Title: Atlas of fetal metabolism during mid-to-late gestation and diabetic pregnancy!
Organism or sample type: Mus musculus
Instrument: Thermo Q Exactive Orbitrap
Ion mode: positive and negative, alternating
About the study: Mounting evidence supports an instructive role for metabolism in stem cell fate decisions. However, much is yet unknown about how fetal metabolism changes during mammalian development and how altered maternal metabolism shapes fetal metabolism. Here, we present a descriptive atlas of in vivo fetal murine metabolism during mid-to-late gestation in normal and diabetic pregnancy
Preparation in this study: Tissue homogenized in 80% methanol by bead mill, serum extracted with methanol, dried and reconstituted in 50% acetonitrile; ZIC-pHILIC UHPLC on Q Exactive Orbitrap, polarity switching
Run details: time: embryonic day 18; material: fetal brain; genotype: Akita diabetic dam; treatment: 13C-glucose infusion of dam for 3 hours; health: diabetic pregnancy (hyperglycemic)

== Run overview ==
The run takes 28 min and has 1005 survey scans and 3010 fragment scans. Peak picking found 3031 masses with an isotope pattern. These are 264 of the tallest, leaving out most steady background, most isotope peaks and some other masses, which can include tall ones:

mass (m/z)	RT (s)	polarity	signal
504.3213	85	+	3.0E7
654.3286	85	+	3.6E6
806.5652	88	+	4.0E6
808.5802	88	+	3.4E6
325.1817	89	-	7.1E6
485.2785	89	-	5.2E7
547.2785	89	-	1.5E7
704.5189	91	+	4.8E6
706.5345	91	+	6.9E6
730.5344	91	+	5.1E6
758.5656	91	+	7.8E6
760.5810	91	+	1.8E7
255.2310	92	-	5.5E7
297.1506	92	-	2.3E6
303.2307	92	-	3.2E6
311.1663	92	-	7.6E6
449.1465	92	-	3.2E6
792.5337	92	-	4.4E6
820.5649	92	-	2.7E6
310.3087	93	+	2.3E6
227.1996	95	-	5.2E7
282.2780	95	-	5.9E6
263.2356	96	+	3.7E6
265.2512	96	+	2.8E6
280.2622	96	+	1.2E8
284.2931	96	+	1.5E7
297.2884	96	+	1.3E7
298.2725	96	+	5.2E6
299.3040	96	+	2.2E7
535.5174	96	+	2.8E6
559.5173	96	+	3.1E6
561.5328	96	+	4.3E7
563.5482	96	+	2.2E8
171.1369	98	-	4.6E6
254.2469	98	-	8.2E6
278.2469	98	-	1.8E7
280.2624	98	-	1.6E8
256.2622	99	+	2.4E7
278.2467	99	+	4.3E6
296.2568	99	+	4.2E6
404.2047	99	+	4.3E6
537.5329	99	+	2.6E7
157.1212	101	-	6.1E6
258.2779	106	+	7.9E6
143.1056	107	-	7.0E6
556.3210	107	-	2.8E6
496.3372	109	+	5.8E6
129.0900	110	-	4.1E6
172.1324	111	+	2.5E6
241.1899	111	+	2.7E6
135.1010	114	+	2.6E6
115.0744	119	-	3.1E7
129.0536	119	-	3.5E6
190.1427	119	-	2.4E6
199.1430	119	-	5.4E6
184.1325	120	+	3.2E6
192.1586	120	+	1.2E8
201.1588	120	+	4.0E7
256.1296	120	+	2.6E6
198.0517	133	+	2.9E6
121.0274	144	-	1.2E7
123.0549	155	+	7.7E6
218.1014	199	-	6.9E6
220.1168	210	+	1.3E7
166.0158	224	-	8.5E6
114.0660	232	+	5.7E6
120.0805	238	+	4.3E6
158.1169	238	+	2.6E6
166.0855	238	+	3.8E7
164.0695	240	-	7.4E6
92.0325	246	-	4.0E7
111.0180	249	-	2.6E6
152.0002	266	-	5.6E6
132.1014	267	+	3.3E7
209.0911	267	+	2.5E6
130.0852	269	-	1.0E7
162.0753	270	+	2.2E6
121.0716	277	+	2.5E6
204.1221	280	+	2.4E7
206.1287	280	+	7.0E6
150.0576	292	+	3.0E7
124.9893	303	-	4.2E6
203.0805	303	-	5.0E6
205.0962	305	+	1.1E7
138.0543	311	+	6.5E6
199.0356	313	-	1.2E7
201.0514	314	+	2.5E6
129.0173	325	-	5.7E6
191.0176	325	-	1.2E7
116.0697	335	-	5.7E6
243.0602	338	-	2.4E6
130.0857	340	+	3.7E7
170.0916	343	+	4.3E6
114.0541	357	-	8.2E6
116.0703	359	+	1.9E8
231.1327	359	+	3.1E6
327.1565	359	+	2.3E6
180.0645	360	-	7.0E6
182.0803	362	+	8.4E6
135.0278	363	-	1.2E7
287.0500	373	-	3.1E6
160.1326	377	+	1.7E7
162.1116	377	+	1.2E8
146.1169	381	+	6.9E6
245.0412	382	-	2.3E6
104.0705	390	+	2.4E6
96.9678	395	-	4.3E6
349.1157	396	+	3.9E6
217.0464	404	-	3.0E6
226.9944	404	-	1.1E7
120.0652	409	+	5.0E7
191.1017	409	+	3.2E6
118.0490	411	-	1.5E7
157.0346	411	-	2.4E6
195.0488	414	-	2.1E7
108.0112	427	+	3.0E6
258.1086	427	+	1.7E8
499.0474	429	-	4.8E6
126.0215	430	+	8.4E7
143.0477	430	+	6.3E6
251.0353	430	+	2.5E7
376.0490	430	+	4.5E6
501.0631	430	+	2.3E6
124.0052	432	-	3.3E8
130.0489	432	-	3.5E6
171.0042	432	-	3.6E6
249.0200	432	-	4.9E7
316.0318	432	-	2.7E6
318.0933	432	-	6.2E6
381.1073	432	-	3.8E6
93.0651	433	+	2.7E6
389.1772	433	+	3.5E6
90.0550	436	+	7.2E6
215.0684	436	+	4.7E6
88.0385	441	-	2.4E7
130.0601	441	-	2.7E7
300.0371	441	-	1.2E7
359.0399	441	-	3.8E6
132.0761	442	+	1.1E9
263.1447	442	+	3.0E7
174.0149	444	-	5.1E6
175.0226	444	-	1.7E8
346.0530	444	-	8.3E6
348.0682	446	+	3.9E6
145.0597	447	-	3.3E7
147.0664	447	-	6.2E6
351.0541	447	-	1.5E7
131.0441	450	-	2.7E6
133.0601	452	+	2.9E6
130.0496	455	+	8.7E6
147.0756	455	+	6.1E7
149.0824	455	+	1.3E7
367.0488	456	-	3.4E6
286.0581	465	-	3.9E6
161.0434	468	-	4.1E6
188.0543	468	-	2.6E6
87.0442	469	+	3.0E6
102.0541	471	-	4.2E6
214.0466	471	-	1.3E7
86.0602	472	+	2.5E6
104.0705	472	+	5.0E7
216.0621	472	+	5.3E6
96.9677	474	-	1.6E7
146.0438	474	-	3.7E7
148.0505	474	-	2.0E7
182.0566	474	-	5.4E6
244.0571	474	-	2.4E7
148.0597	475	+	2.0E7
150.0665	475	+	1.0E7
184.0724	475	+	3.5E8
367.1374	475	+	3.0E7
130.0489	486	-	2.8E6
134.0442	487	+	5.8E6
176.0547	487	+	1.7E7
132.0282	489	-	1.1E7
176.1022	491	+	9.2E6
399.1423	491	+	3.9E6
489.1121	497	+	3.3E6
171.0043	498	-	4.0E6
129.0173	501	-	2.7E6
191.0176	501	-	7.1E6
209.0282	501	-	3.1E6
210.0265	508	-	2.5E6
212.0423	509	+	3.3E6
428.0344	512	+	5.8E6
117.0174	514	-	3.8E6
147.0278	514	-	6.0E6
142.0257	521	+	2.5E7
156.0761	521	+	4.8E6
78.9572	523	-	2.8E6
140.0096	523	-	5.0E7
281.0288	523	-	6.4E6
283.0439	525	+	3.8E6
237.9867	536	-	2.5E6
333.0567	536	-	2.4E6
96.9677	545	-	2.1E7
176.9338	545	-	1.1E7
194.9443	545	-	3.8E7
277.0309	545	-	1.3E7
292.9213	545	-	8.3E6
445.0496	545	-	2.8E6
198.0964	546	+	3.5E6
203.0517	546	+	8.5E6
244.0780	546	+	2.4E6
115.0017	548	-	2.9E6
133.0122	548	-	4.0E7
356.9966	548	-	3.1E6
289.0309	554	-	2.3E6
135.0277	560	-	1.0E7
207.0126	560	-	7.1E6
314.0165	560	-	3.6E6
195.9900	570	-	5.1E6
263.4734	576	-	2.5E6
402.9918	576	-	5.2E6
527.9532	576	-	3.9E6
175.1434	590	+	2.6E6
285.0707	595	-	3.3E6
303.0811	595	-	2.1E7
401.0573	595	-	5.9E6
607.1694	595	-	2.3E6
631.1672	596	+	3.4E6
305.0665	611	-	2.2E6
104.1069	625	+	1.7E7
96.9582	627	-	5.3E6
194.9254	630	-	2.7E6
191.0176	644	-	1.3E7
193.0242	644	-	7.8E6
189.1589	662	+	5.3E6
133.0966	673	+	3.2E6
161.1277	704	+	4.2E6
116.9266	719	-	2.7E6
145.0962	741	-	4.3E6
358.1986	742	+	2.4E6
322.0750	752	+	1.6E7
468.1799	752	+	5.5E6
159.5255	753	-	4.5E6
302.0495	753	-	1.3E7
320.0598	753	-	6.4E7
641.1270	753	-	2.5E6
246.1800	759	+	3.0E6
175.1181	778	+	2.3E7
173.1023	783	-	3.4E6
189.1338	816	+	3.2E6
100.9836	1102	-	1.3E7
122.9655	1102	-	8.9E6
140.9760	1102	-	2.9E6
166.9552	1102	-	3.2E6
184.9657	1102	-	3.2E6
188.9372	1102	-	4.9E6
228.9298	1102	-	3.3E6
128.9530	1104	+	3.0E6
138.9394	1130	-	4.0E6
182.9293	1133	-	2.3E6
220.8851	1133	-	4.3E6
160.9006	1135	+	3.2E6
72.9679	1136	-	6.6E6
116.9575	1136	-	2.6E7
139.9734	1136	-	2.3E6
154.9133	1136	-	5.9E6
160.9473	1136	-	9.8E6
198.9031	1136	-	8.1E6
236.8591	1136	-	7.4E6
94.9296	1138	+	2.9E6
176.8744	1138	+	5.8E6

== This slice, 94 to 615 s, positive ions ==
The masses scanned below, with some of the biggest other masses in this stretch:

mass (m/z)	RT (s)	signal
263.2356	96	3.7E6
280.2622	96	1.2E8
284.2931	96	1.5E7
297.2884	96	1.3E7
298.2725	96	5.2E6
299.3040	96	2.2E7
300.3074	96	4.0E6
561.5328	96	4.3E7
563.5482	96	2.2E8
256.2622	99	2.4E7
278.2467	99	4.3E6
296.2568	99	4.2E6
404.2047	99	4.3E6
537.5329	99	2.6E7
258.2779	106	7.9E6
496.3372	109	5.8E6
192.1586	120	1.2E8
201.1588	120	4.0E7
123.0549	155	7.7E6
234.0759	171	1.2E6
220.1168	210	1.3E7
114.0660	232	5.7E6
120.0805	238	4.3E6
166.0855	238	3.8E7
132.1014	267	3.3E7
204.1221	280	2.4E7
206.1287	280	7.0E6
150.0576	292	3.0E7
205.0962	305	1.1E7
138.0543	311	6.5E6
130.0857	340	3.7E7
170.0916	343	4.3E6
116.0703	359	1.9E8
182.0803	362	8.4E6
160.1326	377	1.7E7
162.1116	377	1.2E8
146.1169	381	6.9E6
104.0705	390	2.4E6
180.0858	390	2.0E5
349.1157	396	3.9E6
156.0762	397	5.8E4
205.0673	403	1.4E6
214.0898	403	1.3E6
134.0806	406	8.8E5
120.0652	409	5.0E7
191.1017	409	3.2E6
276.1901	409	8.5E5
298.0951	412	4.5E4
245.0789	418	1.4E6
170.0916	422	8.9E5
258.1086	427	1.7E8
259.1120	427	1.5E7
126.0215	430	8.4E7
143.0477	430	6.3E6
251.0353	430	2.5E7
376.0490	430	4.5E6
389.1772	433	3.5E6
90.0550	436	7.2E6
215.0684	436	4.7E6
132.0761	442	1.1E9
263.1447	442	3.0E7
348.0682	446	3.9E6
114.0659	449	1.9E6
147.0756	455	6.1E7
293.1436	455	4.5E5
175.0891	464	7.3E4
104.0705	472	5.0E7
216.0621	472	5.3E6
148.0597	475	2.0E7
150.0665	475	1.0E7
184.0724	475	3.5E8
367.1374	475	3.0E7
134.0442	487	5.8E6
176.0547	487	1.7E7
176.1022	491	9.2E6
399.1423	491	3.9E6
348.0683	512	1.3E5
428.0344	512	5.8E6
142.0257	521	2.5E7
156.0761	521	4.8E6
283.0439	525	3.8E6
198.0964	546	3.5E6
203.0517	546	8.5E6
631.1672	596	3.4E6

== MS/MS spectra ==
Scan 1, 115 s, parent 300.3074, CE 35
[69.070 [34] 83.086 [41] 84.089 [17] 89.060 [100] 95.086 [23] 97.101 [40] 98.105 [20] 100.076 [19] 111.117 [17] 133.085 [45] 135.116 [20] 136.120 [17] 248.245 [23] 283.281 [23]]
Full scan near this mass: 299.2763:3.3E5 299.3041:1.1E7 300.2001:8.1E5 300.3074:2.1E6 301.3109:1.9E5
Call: Losses from the precursor: NH3 to 283.281. Fragments with one fitting formula: 100.076 C5H10NO+, 97.101 C7H13+, 95.086 C7H11+, 89.060 C4H9O2+, 83.086 C6H11+, 69.070 C5H9+.

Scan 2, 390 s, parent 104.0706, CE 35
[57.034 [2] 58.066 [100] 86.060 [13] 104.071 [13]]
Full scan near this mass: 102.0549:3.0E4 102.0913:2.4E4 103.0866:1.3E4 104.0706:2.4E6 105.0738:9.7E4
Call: Likely 3-aminoisobutanoic acid, CC(CN)C(=O)O (C4H9NO2, [M+H]+). Estimated probability 0.70.
Structure candidates for C4H9NO2 [M+H]+, most likely first:
3-aminoisobutanoic acid, CC(CN)C(=O)O, p=0.70
other, p=0.30
Fragment ions:
104.071 = C4H10NO2+ (precursor)
86.060 = C4H8NO+ (H2O lost)
58.066 = C3H8N+ (CH2O2 lost)

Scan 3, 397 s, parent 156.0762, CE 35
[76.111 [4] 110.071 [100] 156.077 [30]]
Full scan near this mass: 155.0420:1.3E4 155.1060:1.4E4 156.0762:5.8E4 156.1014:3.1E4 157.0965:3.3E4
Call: C6H10N3O2+; most likely C6H9N3O2 as [M+H]+. No structure assigned. This scan alone may not settle the call. Estimated probability 0.72.
Structure candidates for C6H9N3O2 [M+H]+, most likely first:
histidine, NC(Cc1c[nH]cn1)C(=O)O, p=0.35
3-(1-Pyrazolyl)-alanine, NC(Cn1cccn1)C(=O)O, p=0.04
Cc1ncc(N)n1CC(=O)O (in silico), p=0.03
other, p=0.58
Fragment ions:
156.077 = C6H10N3O2+ (precursor)
110.071 = C5H8N3+ (CH2O2 lost)

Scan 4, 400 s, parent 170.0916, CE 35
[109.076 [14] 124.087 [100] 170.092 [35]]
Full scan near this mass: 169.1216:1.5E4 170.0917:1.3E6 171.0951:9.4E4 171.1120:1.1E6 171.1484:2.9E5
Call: Likely 1-Methyl-L-histidine, Cn1cnc(CC(N)C(=O)O)c1 (C7H11N3O2, [M+H]+). Estimated probability 0.79.
Structure candidates for C7H11N3O2 [M+H]+, most likely first:
1-Methyl-L-histidine, Cn1cnc(CC(N)C(=O)O)c1, p=0.79
3-methylhistidine, Cn1cncc1CC(N)C(=O)O, p=0.04
other, p=0.17
Fragment ions:
170.092 = C7H12N3O2+ (precursor)
124.087 = C6H10N3+ (CH2O2 lost)
109.076 = C6H9N2+ (CH3NO2 lost)

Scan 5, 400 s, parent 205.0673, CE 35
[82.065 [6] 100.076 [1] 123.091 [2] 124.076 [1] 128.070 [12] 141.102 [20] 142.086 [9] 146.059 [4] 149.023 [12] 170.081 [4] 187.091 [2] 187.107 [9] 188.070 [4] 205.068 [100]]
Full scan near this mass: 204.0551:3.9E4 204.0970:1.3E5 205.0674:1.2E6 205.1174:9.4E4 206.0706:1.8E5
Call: Tentative composition C6H14NaO6+.

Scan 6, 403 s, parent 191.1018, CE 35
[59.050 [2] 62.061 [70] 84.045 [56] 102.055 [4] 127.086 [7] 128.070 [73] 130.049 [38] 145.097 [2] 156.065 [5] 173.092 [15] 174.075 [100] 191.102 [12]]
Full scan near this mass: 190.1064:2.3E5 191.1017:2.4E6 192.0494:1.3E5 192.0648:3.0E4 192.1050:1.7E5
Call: [M+H]+ of C7H14N2O4; best candidate, uncertain: n5-(2-hydroxyethyl)-l-glutamine, NC(CCC(=O)NCCO)C(=O)O. Estimated probability 0.65.
Structure candidates for C7H14N2O4 [M+H]+, most likely first:
n5-(2-hydroxyethyl)-l-glutamine, NC(CCC(=O)NCCO)C(=O)O, p=0.65
2-amino-5-(2-aminoethoxy)-5-oxopentanoic acid, NCCOC(=O)CCC(N)C(=O)O, p=0.12
other, p=0.23
Fragment ions:
191.102 = C7H15N2O4+ (precursor)
174.075 = C7H12NO4+ (NH3 lost)
173.092 = C7H13N2O3+ (H2O lost)
156.065 = C7H10NO3+ (H2O + NH3 lost)
130.049 = C5H8NO3+ (C2H7NO lost)
128.070 = C6H10NO2+ (CH5NO2 lost)
127.086 = C6H11N2O+ (CH2O2 + H2O lost)
84.045 = C4H6NO+
62.061 = C2H8NO+

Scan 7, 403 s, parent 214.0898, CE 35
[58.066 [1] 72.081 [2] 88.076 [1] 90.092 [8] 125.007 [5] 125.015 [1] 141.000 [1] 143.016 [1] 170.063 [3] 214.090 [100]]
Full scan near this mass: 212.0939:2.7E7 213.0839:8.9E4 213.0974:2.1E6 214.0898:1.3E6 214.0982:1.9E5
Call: Tentative composition C7H18NO4S+. The selected precursor is its M+2 isotope peak. Estimated probability 0.89.

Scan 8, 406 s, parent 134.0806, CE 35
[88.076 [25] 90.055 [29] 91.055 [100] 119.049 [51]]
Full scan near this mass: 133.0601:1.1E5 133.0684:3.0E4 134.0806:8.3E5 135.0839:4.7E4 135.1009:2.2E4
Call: C5H12NO3+; most likely C5H11NO3 as [M+H]+. No structure assigned. Some main peaks are unassigned, so the spectrum may be mixed.

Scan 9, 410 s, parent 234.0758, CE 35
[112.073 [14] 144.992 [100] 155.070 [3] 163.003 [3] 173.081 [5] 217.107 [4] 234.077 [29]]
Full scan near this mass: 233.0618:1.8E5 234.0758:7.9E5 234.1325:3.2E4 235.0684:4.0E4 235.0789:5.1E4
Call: [M+Na]+ of C7H17NO4S; best candidate, uncertain: C[N+](C)(CCO)CCCS(=O)(=O)[O-]. Estimated probability 0.59.
Structure candidates for C7H17NO4S [M+Na]+, most likely first:
C[N+](C)(CCO)CCCS(=O)(=O)[O-], p=0.59
other, p=0.41
Fragment ions:
234.077 = C7H17NNaO4S+ (precursor)
144.992 = C3H6NaO3S+ (C4H11NO lost)
112.073 = C4H11NNaO+

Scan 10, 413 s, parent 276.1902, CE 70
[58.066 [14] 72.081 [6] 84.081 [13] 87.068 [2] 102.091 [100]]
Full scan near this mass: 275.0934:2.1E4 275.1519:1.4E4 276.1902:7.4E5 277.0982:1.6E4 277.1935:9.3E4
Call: C12H26N3O4+; most likely C12H25N3O4 as [M+H]+. No structure assigned. Estimated probability 0.72.
Fragment ions:
102.091 = C5H12NO+
84.081 = C5H10N+
72.081 = C4H10N+
58.066 = C3H8N+

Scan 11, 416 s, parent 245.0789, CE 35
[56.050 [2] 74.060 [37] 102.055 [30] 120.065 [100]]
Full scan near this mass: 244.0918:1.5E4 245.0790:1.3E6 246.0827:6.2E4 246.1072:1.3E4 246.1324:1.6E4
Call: Fragments with one fitting formula: 120.065 C4H10NO3+, 102.055 C4H8NO2+, 74.060 C3H8NO+. Formula candidates: C6H17N2O6S+ 0.34; C8H14N4O3P+ 0.09.

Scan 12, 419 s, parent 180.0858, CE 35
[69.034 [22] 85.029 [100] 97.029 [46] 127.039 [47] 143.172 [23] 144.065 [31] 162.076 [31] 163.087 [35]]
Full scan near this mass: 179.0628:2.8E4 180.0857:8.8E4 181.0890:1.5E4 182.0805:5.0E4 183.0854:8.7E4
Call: [M+H]+ of C6H13NO5; best candidate, uncertain: 2-amino-6-(hydroxymethyl)oxane-3,4,5-triol, NC1OC(CO)C(O)C(O)C1O. Estimated probability 0.58.
Structure candidates for C6H13NO5 [M+H]+, most likely first:
2-amino-6-(hydroxymethyl)oxane-3,4,5-triol, NC1OC(CO)C(O)C(O)C1O, p=0.58
3-amino-3-deoxy-glucopyranose, NC1C(O)C(O)OC(CO)C1O, p=0.04
2-amino-5-[(1R)-1,2-dihydroxyethyl]oxolane-3,4-diol, NC1OC(C(O)CO)C(O)C1O, p=0.03
Glucosamine, NC1C(O)OC(CO)C(O)C1O, p=0.03
other, p=0.32
Fragment ions:
162.076 = C6H12NO4+ (H2O lost)
144.065 = C6H10NO3+ (2 H2O lost)
127.039 = C6H7O3+ (2 H2O + NH3 lost)
97.029 = C5H5O2+
85.029 = C4H5O2+
69.034 = C4H5O+

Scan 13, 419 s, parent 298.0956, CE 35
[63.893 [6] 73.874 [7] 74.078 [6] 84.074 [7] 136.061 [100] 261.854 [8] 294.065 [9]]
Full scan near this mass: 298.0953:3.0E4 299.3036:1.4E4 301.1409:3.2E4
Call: [M+H]+ of C11H15N5O3S; a weak lead is 5'-methylthioadenosine, CSCC1OC(n2cnc3c(N)ncnc32)C(O)C1O or something close to it. Estimated probability 0.53.
Structure candidates for C11H15N5O3S [M+H]+, most likely first:
5'-methylthioadenosine, CSCC1OC(n2cnc3c(N)ncnc32)C(O)C1O, p=0.32
CSC1C(O)C(CO)OC1n1cnc2c(N)ncnc21, p=0.05
other, p=0.63
Fragment ions:
136.061 = C5H6N5+

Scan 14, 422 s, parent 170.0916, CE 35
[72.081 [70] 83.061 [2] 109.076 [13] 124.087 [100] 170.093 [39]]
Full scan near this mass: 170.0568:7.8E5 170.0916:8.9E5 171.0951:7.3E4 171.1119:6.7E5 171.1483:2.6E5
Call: Likely 1-Methyl-L-histidine, Cn1cnc(CC(N)C(=O)O)c1 (C7H11N3O2, [M+H]+). Estimated probability 0.76. The spectrum may be mixed.
Structure candidates for C7H11N3O2 [M+H]+, most likely first:
1-Methyl-L-histidine, Cn1cnc(CC(N)C(=O)O)c1, p=0.76
3-methylhistidine, Cn1cncc1CC(N)C(=O)O, p=0.04
other, p=0.20
Fragment ions:
170.093 = C7H12N3O2+ (precursor)
124.087 = C6H10N3+ (CH2O2 lost)
109.076 = C6H9N2+ (CH3NO2 lost)
72.081 = C4H10N+ (C3H2N2O2 lost)

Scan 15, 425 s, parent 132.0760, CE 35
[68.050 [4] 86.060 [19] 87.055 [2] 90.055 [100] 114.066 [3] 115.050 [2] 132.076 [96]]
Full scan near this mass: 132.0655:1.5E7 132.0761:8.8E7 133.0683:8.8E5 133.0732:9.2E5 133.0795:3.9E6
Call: [M+H]+ of C4H9N3O2; a weak lead is Creatine, CN(CC(=O)O)C(=N)N or something close to it. Estimated probability 0.64.
Structure candidates for C4H9N3O2 [M+H]+, most likely first:
Creatine, CN(CC(=O)O)C(=N)N, p=0.43
other, p=0.57
Fragment ions:
132.076 = C4H10N3O2+ (precursor)
90.055 = C3H8NO2+ (CH2N2 lost)

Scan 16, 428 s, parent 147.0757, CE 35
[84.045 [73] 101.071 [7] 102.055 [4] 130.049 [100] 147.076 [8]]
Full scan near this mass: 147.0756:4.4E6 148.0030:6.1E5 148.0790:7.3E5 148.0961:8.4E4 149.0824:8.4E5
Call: Putatively Glutamine (C5H10N2O3, [M+H]+): O=C(N)CCC(N)C(=O)O.
Fragment ions:
147.076 = C5H11N2O3+ (precursor)
130.049 = C5H8NO3+ (NH3 lost)
102.055 = C4H8NO2+ (CH3NO lost)
101.071 = C4H9N2O+ (CH2O2 lost)
84.045 = C4H6NO+ (CH5NO2 lost)

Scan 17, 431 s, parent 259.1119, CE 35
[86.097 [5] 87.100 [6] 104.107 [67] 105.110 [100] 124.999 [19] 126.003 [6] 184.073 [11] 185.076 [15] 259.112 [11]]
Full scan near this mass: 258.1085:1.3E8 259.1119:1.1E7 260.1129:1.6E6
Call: The ion is C8H21NO6P+. The selected precursor is its M+1 isotope peak.

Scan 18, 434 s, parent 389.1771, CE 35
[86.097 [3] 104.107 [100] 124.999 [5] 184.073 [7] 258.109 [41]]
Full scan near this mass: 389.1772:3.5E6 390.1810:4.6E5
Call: Fragments with one fitting formula: 104.107 C5H14NO+. Formula candidates: C17H26N4NaO5+ 0.12.

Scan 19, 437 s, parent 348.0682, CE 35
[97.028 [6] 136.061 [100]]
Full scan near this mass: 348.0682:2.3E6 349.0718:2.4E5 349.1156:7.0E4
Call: Likely adenosine 5'-monophosphate, Nc1ncnc2c1ncn2C1OC(COP(=O)(O)O)C(O)C1O (C10H14N5O7P, [M+H]+). Estimated probability 0.78.
Structure candidates for C10H14N5O7P [M+H]+, most likely first:
adenosine 5'-monophosphate, Nc1ncnc2c1ncn2C1OC(COP(=O)(O)O)C(O)C1O, p=0.78
2'-Adenylic acid, Nc1ncnc2c1ncn2C1OC(CO)C(O)C1OP(=O)(O)O, p=0.04
other, p=0.18
Fragment ions:
136.061 = C5H6N5+ protonated adenine
97.028 = C5H5O2+

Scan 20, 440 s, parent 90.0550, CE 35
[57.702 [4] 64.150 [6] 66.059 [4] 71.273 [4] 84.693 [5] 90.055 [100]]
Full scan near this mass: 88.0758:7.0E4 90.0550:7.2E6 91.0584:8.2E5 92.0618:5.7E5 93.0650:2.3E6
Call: The ion is C3H8NO2+. May be an in-source fragment.

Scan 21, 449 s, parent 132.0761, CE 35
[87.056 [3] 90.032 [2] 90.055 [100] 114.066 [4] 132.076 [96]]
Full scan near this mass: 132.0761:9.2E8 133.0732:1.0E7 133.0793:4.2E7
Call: Likely Creatine, CN(CC(=O)O)C(=N)N (C4H9N3O2, [M+H]+). Estimated probability 0.85.
Structure candidates for C4H9N3O2 [M+H]+, most likely first:
Creatine, CN(CC(=O)O)C(=N)N, p=0.85
other, p=0.15
Fragment ions:
132.076 = C4H10N3O2+ (precursor)
90.055 = C3H8NO2+ (CH2N2 lost)

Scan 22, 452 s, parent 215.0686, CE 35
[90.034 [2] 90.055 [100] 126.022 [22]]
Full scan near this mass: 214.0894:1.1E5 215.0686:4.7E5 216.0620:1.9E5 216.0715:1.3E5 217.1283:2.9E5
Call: Fragments with one fitting formula: 90.055 C3H8NO2+.

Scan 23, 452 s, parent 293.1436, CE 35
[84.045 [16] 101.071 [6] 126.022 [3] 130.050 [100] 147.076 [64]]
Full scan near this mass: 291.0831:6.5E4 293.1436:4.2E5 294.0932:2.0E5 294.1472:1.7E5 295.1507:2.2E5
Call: This mass peaks at the same time as that of scan 16, and together they fit one molecule, C5H10N2O3, as [M+H]+ there and [2M+H]+ here. Without that clue: Possibly a dimer of the ion at 147.076. Fragments with one fitting formula: 147.076 C5H11N2O3+, 130.050 C5H8NO3+, 101.071 C4H9N2O+, 84.045 C4H6NO+.

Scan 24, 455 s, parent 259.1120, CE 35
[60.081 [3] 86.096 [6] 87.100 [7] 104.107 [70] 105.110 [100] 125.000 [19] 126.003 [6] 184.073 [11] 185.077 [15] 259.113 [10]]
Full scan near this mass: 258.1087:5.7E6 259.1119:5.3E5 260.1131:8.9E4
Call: The ion is C8H21NO6P+. The selected precursor is its M+1 isotope peak.

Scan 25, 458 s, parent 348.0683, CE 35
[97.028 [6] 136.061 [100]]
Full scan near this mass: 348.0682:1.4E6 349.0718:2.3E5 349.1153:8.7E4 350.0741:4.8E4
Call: C10H15N5O7P+; most likely C10H14N5O7P as [M+H]+. No structure assigned. Estimated probability 0.77.
Structure candidates for C10H14N5O7P [M+H]+, most likely first:
adenosine 5'-monophosphate, Nc1ncnc2c1ncn2C1OC(COP(=O)(O)O)C(O)C1O, p=0.44
2'-Adenylic acid, Nc1ncnc2c1ncn2C1OC(CO)C(O)C1OP(=O)(O)O, p=0.11
Alpha-adenosine monophosphate, Nc1ncnc2ncn(C3OC(COP(=O)(O)O)C(O)C3O)c12, p=0.04
3'-AMP, Nc1ncnc2c1ncn2C1OC(CO)C(OP(=O)(O)O)C1O, p=0.03
other, p=0.38
Fragment ions:
136.061 = C5H6N5+
97.028 = C5H5O2+

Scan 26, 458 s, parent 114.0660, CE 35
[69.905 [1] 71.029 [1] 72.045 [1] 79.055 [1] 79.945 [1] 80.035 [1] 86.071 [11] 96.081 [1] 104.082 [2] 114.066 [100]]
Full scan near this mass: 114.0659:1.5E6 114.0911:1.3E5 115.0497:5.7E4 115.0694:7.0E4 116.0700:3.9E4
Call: [M+H]+ of C4H7N3O; a weak lead is Creatinine, CN1CC(=O)NC1=N or something close to it. Estimated probability 0.52. Likely class: Carboxylic acids and derivatives.
Structure candidates, most likely first:
Creatinine, CN1CC(=O)NC1=N as [M+H]+, p=0.26
Creatine, CN(CC(=O)O)C(=N)N as [M+H-H2O]+, p=0.07
other, p=0.67
Fragment ions:
114.066 = C4H8N3O+ (precursor)
86.071 = C3H8N3+ (CO lost)
72.045 = C3H6NO+ (CH2N2 lost)

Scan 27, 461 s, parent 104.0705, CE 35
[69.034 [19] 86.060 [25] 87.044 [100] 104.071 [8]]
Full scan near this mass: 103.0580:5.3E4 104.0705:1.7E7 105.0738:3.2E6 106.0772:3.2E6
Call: Losses from the precursor: NH3 to 87.044, H2O to 86.060, H2O + NH3 to 69.034. Fragments with one fitting formula: 87.044 C4H7O2+, 86.060 C4H8NO+. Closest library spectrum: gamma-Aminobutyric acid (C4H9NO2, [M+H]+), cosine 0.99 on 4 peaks; too weak to name it.

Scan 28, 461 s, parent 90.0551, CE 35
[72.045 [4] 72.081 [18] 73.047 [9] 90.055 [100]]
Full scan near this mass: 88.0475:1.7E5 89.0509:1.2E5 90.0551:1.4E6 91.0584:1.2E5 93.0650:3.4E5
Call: The ion is C3H8NO2+.

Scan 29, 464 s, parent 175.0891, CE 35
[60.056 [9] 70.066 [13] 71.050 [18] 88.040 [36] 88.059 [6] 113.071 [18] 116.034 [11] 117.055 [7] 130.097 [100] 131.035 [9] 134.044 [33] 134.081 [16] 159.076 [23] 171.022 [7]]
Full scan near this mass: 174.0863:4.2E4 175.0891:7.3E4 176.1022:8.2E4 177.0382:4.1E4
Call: Fragments with one fitting formula: 113.071 C5H9N2O+, 71.050 C4H7O+, 70.066 C4H8N+.

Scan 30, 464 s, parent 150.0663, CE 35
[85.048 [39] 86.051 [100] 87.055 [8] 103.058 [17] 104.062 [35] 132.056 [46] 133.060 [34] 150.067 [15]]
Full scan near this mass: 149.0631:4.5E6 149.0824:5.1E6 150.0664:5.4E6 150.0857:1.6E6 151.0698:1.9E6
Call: The ion is C5H10NO4+. The selected precursor is its M+2 isotope peak.

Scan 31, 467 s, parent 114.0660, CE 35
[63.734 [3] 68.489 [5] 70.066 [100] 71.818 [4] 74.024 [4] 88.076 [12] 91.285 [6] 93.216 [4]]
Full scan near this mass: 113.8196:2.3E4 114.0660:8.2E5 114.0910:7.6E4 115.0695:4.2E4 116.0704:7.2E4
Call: C4H8N3O+; most likely C4H7N3O as [M+H]+. No structure assigned.

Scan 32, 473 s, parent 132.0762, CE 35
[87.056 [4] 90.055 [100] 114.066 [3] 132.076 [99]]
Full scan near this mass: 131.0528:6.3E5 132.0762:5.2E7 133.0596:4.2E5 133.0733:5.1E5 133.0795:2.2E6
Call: Likely Creatine, CN(CC(=O)O)C(=N)N (C4H9N3O2, [M+H]+). Estimated probability 0.85. Likely class: Carboxylic acids and derivatives.
Structure candidates for C4H9N3O2 [M+H]+, most likely first:
Creatine, CN(CC(=O)O)C(=N)N, p=0.85
other, p=0.15
Fragment ions:
132.076 = C4H10N3O2+ (precursor)
90.055 = C3H8NO2+ (CH2N2 lost)

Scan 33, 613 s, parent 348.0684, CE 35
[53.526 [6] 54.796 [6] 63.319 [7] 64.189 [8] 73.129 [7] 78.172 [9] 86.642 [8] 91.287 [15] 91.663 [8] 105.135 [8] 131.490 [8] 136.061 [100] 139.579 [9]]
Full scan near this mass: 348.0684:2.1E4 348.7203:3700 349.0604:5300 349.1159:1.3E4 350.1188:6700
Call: The ion is C10H15N5O7P+. This scan alone may not settle the call. Estimated probability 0.90.
Structure candidates for C10H14N5O7P [M+H]+, most likely first:
2'-Adenylic acid, Nc1ncnc2c1ncn2C1OC(CO)C(O)C1OP(=O)(O)O, p=0.21
3'-AMP, Nc1ncnc2c1ncn2C1OC(CO)C(OP(=O)(O)O)C1O, p=0.03
adenosine 5'-monophosphate, Nc1ncnc2c1ncn2C1OC(COP(=O)(O)O)C(O)C1O, p=0.03
other, p=0.73
Fragment ions:
136.061 = C5H6N5+

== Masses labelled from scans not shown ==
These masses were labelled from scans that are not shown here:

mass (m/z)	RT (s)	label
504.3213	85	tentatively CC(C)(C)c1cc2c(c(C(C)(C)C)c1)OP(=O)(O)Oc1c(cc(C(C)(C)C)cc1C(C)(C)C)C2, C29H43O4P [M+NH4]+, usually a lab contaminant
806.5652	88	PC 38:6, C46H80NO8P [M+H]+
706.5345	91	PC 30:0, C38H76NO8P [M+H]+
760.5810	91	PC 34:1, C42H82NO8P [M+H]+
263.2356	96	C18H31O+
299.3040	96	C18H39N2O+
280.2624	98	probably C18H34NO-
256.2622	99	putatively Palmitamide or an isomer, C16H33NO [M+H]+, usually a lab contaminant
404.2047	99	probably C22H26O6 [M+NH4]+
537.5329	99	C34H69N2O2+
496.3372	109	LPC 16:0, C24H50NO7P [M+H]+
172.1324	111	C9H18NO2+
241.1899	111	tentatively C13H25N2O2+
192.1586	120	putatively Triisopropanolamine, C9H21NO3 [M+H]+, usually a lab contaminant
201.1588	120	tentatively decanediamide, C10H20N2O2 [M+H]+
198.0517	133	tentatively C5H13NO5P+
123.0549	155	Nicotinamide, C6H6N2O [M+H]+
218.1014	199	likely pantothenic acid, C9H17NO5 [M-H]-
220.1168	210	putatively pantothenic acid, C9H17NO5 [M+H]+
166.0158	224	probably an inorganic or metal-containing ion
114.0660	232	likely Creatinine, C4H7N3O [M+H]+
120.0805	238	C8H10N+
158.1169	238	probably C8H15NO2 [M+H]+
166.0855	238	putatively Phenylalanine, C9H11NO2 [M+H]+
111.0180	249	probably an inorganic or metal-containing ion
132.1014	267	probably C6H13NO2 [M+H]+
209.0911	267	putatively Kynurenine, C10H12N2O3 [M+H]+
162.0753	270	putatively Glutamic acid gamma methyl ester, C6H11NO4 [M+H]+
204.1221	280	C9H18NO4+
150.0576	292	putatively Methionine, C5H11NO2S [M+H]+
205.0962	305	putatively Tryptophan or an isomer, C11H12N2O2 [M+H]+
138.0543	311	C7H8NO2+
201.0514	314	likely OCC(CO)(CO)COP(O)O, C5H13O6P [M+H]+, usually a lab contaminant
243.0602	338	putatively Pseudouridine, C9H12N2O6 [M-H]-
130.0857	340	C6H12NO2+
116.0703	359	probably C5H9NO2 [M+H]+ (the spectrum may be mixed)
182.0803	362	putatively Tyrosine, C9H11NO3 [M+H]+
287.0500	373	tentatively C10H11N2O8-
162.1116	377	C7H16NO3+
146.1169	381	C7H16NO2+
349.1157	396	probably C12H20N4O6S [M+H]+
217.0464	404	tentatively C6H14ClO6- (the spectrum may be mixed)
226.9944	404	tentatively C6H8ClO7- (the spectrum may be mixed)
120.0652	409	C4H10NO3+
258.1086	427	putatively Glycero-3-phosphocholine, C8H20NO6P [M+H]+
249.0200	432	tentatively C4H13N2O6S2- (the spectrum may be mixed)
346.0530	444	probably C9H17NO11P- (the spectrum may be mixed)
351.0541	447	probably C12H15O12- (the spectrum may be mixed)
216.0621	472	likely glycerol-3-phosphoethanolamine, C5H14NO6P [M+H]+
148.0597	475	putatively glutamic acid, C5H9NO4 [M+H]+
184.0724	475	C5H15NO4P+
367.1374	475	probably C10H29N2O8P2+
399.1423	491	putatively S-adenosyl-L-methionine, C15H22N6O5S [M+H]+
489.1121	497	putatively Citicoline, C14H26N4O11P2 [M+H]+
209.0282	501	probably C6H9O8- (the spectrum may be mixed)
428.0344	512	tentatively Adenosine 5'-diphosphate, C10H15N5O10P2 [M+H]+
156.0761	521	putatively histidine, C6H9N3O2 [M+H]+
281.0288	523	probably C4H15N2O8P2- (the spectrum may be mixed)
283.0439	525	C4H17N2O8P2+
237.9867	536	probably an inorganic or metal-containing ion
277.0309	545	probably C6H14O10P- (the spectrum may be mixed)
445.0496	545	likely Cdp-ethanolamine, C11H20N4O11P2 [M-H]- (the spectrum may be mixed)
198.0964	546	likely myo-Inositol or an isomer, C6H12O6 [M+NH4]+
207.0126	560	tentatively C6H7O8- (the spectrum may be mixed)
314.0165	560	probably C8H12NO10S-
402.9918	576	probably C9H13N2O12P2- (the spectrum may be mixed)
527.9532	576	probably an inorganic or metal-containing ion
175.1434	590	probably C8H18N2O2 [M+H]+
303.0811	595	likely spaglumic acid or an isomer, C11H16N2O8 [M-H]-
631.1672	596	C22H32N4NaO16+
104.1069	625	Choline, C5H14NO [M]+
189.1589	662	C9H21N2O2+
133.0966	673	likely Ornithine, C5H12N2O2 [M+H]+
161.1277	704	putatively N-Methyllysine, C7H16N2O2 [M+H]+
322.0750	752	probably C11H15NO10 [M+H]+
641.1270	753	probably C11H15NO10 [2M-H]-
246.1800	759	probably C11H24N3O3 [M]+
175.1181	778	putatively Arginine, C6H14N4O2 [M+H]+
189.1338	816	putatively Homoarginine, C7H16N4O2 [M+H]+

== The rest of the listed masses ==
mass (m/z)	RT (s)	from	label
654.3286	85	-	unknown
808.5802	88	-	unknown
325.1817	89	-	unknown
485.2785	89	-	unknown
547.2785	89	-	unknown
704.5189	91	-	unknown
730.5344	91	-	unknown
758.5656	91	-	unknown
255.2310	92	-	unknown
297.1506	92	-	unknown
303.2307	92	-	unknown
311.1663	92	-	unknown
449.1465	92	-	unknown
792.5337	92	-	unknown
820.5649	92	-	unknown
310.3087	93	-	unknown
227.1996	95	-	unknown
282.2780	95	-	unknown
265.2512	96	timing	probably [M+H-NH3]+ of the molecule that gives 299.3040 (C18H35NO)
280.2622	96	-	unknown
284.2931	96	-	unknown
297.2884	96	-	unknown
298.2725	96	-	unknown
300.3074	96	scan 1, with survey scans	probably an isotope peak of 299.3040
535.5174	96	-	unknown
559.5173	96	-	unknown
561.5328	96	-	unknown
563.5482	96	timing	probably [2M+H]+ of the molecule that gives 299.3040 (C18H35NO)
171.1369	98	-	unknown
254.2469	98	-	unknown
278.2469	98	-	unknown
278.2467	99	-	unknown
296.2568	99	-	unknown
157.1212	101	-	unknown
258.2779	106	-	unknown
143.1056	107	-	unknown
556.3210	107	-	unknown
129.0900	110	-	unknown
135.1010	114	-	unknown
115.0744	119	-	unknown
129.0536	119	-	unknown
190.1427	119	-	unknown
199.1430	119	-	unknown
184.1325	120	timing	probably [M+H-NH3]+ of the molecule that gives 201.1588 (tentatively decanediamide)
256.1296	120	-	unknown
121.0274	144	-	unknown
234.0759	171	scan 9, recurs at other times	tentatively C[N+](C)(CCO)CCCS(=O)(=O)[O-], C7H17NO4S [M+Na]+, usually a lab contaminant (perhaps background, or a peak's tail)
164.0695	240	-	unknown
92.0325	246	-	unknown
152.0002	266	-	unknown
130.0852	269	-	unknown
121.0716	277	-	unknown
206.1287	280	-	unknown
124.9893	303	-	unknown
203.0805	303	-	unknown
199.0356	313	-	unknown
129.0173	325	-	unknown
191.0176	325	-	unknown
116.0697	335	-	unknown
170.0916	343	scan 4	likely 1-Methyl-L-histidine, C7H11N3O2 [M+H]+
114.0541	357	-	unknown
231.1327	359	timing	probably [2M+H]+ of the molecule that gives 116.0703 (C5H9NO2)
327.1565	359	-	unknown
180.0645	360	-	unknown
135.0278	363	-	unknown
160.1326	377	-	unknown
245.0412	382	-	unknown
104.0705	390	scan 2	likely 3-aminoisobutanoic acid, C4H9NO2 [M+H]+
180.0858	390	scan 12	tentatively 2-amino-6-(hydroxymethyl)oxane-3,4,5-triol, C6H13NO5 [M+H]+
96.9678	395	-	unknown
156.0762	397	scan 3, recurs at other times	probably C6H9N3O2 [M+H]+ (perhaps background, or a peak's tail)
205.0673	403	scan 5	tentatively C6H14NaO6+
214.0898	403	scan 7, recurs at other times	perhaps an isotope peak of C7H18NO4S+ (perhaps background, or a peak's tail)
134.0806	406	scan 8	probably C5H11NO3 [M+H]+ (the spectrum may be mixed)
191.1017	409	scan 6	tentatively n5-(2-hydroxyethyl)-l-glutamine, C7H14N2O4 [M+H]+
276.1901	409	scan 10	probably C12H25N3O4 [M+H]+
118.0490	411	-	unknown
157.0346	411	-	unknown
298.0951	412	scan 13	tentatively 5'-methylthioadenosine or an isomer, C11H15N5O3S [M+H]+
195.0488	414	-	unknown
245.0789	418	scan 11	unknown
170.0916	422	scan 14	likely 1-Methyl-L-histidine, C7H11N3O2 [M+H]+ (the spectrum may be mixed)
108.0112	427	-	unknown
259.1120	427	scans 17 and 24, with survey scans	probably an isotope peak of 258.1086
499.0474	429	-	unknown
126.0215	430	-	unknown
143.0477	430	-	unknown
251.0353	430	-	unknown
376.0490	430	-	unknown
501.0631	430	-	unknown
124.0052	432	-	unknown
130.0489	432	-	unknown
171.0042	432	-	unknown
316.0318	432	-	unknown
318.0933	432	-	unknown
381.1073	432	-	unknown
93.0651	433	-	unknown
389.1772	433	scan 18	unknown
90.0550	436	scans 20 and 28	probably C3H8NO2+
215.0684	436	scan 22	unknown
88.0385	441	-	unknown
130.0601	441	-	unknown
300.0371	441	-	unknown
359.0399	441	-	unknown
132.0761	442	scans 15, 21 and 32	likely Creatine, C4H9N3O2 [M+H]+
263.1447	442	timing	probably [2M+H]+ of the molecule that gives 132.0761 (likely Creatine)
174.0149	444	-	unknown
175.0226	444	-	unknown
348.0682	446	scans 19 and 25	likely adenosine 5'-monophosphate, C10H14N5O7P [M+H]+
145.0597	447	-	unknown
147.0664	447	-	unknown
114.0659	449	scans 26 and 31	tentatively Creatinine or an isomer, C4H7N3O [M+H]+
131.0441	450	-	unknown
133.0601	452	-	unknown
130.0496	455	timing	probably [M+H-NH3]+ of the molecule that gives 147.0756 (putatively Glutamine)
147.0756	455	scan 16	putatively Glutamine, C5H10N2O3 [M+H]+
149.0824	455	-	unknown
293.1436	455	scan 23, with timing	probably [2M+H]+ of the molecule that gives 147.0756 (putatively Glutamine)
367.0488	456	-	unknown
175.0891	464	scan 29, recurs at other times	unknown (perhaps background, or a peak's tail)
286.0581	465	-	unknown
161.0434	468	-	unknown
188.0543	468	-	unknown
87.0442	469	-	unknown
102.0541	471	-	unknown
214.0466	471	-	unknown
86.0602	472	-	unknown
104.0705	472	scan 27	unknown
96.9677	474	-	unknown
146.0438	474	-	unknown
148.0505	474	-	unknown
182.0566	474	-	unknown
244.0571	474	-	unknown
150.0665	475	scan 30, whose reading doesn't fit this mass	unknown
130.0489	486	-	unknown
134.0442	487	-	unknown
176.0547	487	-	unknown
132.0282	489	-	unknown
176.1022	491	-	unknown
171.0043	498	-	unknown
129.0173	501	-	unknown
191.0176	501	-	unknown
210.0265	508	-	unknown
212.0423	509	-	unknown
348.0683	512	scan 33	probably C10H15N5O7P+
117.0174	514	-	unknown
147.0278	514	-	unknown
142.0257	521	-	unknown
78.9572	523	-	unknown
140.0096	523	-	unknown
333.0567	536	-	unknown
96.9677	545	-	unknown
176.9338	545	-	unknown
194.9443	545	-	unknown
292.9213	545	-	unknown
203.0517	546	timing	probably [M+Na]+ of the molecule that gives 198.0964 (likely myo-Inositol or an isomer)
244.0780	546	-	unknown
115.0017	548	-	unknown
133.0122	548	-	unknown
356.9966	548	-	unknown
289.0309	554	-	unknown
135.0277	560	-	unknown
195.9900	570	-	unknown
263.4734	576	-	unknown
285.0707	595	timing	probably [M-H-H2O]- of the molecule that gives 303.0811 (likely spaglumic acid or an isomer)
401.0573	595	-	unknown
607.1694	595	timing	probably [2M-H]- of the molecule that gives 303.0811 (likely spaglumic acid or an isomer)
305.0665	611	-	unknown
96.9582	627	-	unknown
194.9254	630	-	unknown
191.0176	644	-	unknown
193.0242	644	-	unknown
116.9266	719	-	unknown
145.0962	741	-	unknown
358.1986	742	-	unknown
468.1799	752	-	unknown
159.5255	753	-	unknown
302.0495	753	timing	probably [M-H-H2O]- of the molecule that gives 641.1270 (C11H15NO10)
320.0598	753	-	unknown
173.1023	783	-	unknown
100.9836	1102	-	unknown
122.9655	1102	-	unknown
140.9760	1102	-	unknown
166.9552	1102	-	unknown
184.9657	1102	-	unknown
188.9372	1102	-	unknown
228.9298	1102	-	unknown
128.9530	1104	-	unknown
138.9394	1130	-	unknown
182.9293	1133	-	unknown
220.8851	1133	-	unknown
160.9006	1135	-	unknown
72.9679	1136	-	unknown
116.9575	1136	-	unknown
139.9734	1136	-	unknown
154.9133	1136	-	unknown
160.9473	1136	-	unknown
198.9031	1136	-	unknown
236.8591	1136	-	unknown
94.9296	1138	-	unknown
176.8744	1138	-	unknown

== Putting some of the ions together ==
- At 96 s, 3 masses probably come from one molecule, C18H35NO: 299.3040 [M+NH4]+, 563.5482 [2M+H]+ and 265.2512 [M+H-NH3]+.
- At 120 s, 2 masses probably come from one molecule, tentatively decanediamide (C10H20N2O2): 201.1588 [M+H]+ and 184.1325 [M+H-NH3]+.
- At 359 s, 2 masses probably come from one molecule, C5H9NO2: 116.0703 [M+H]+ and 231.1327 [2M+H]+.
- At 442 s, 2 masses probably come from one molecule, likely Creatine (C4H9N3O2): 132.0761 [M+H]+ and 263.1447 [2M+H]+.
- At 455 s, 3 masses probably come from one molecule, putatively Glutamine (C5H10N2O3): 147.0756 [M+H]+, 293.1436 [2M+H]+ and 130.0496 [M+H-NH3]+.
- At 546 s, 2 masses probably come from one molecule, likely myo-Inositol or an isomer (C6H12O6): 198.0964 [M+NH4]+ and 203.0517 [M+Na]+.
- At 595 s, 3 masses probably come from one molecule, likely spaglumic acid or an isomer (C11H16N2O8): 303.0811 [M-H]-, 285.0707 [M-H-H2O]- and 607.1694 [2M-H]-.
- At 753 s, 2 masses probably come from one molecule, C11H15NO10: 641.1270 [2M-H]- and 302.0495 [M-H-H2O]-.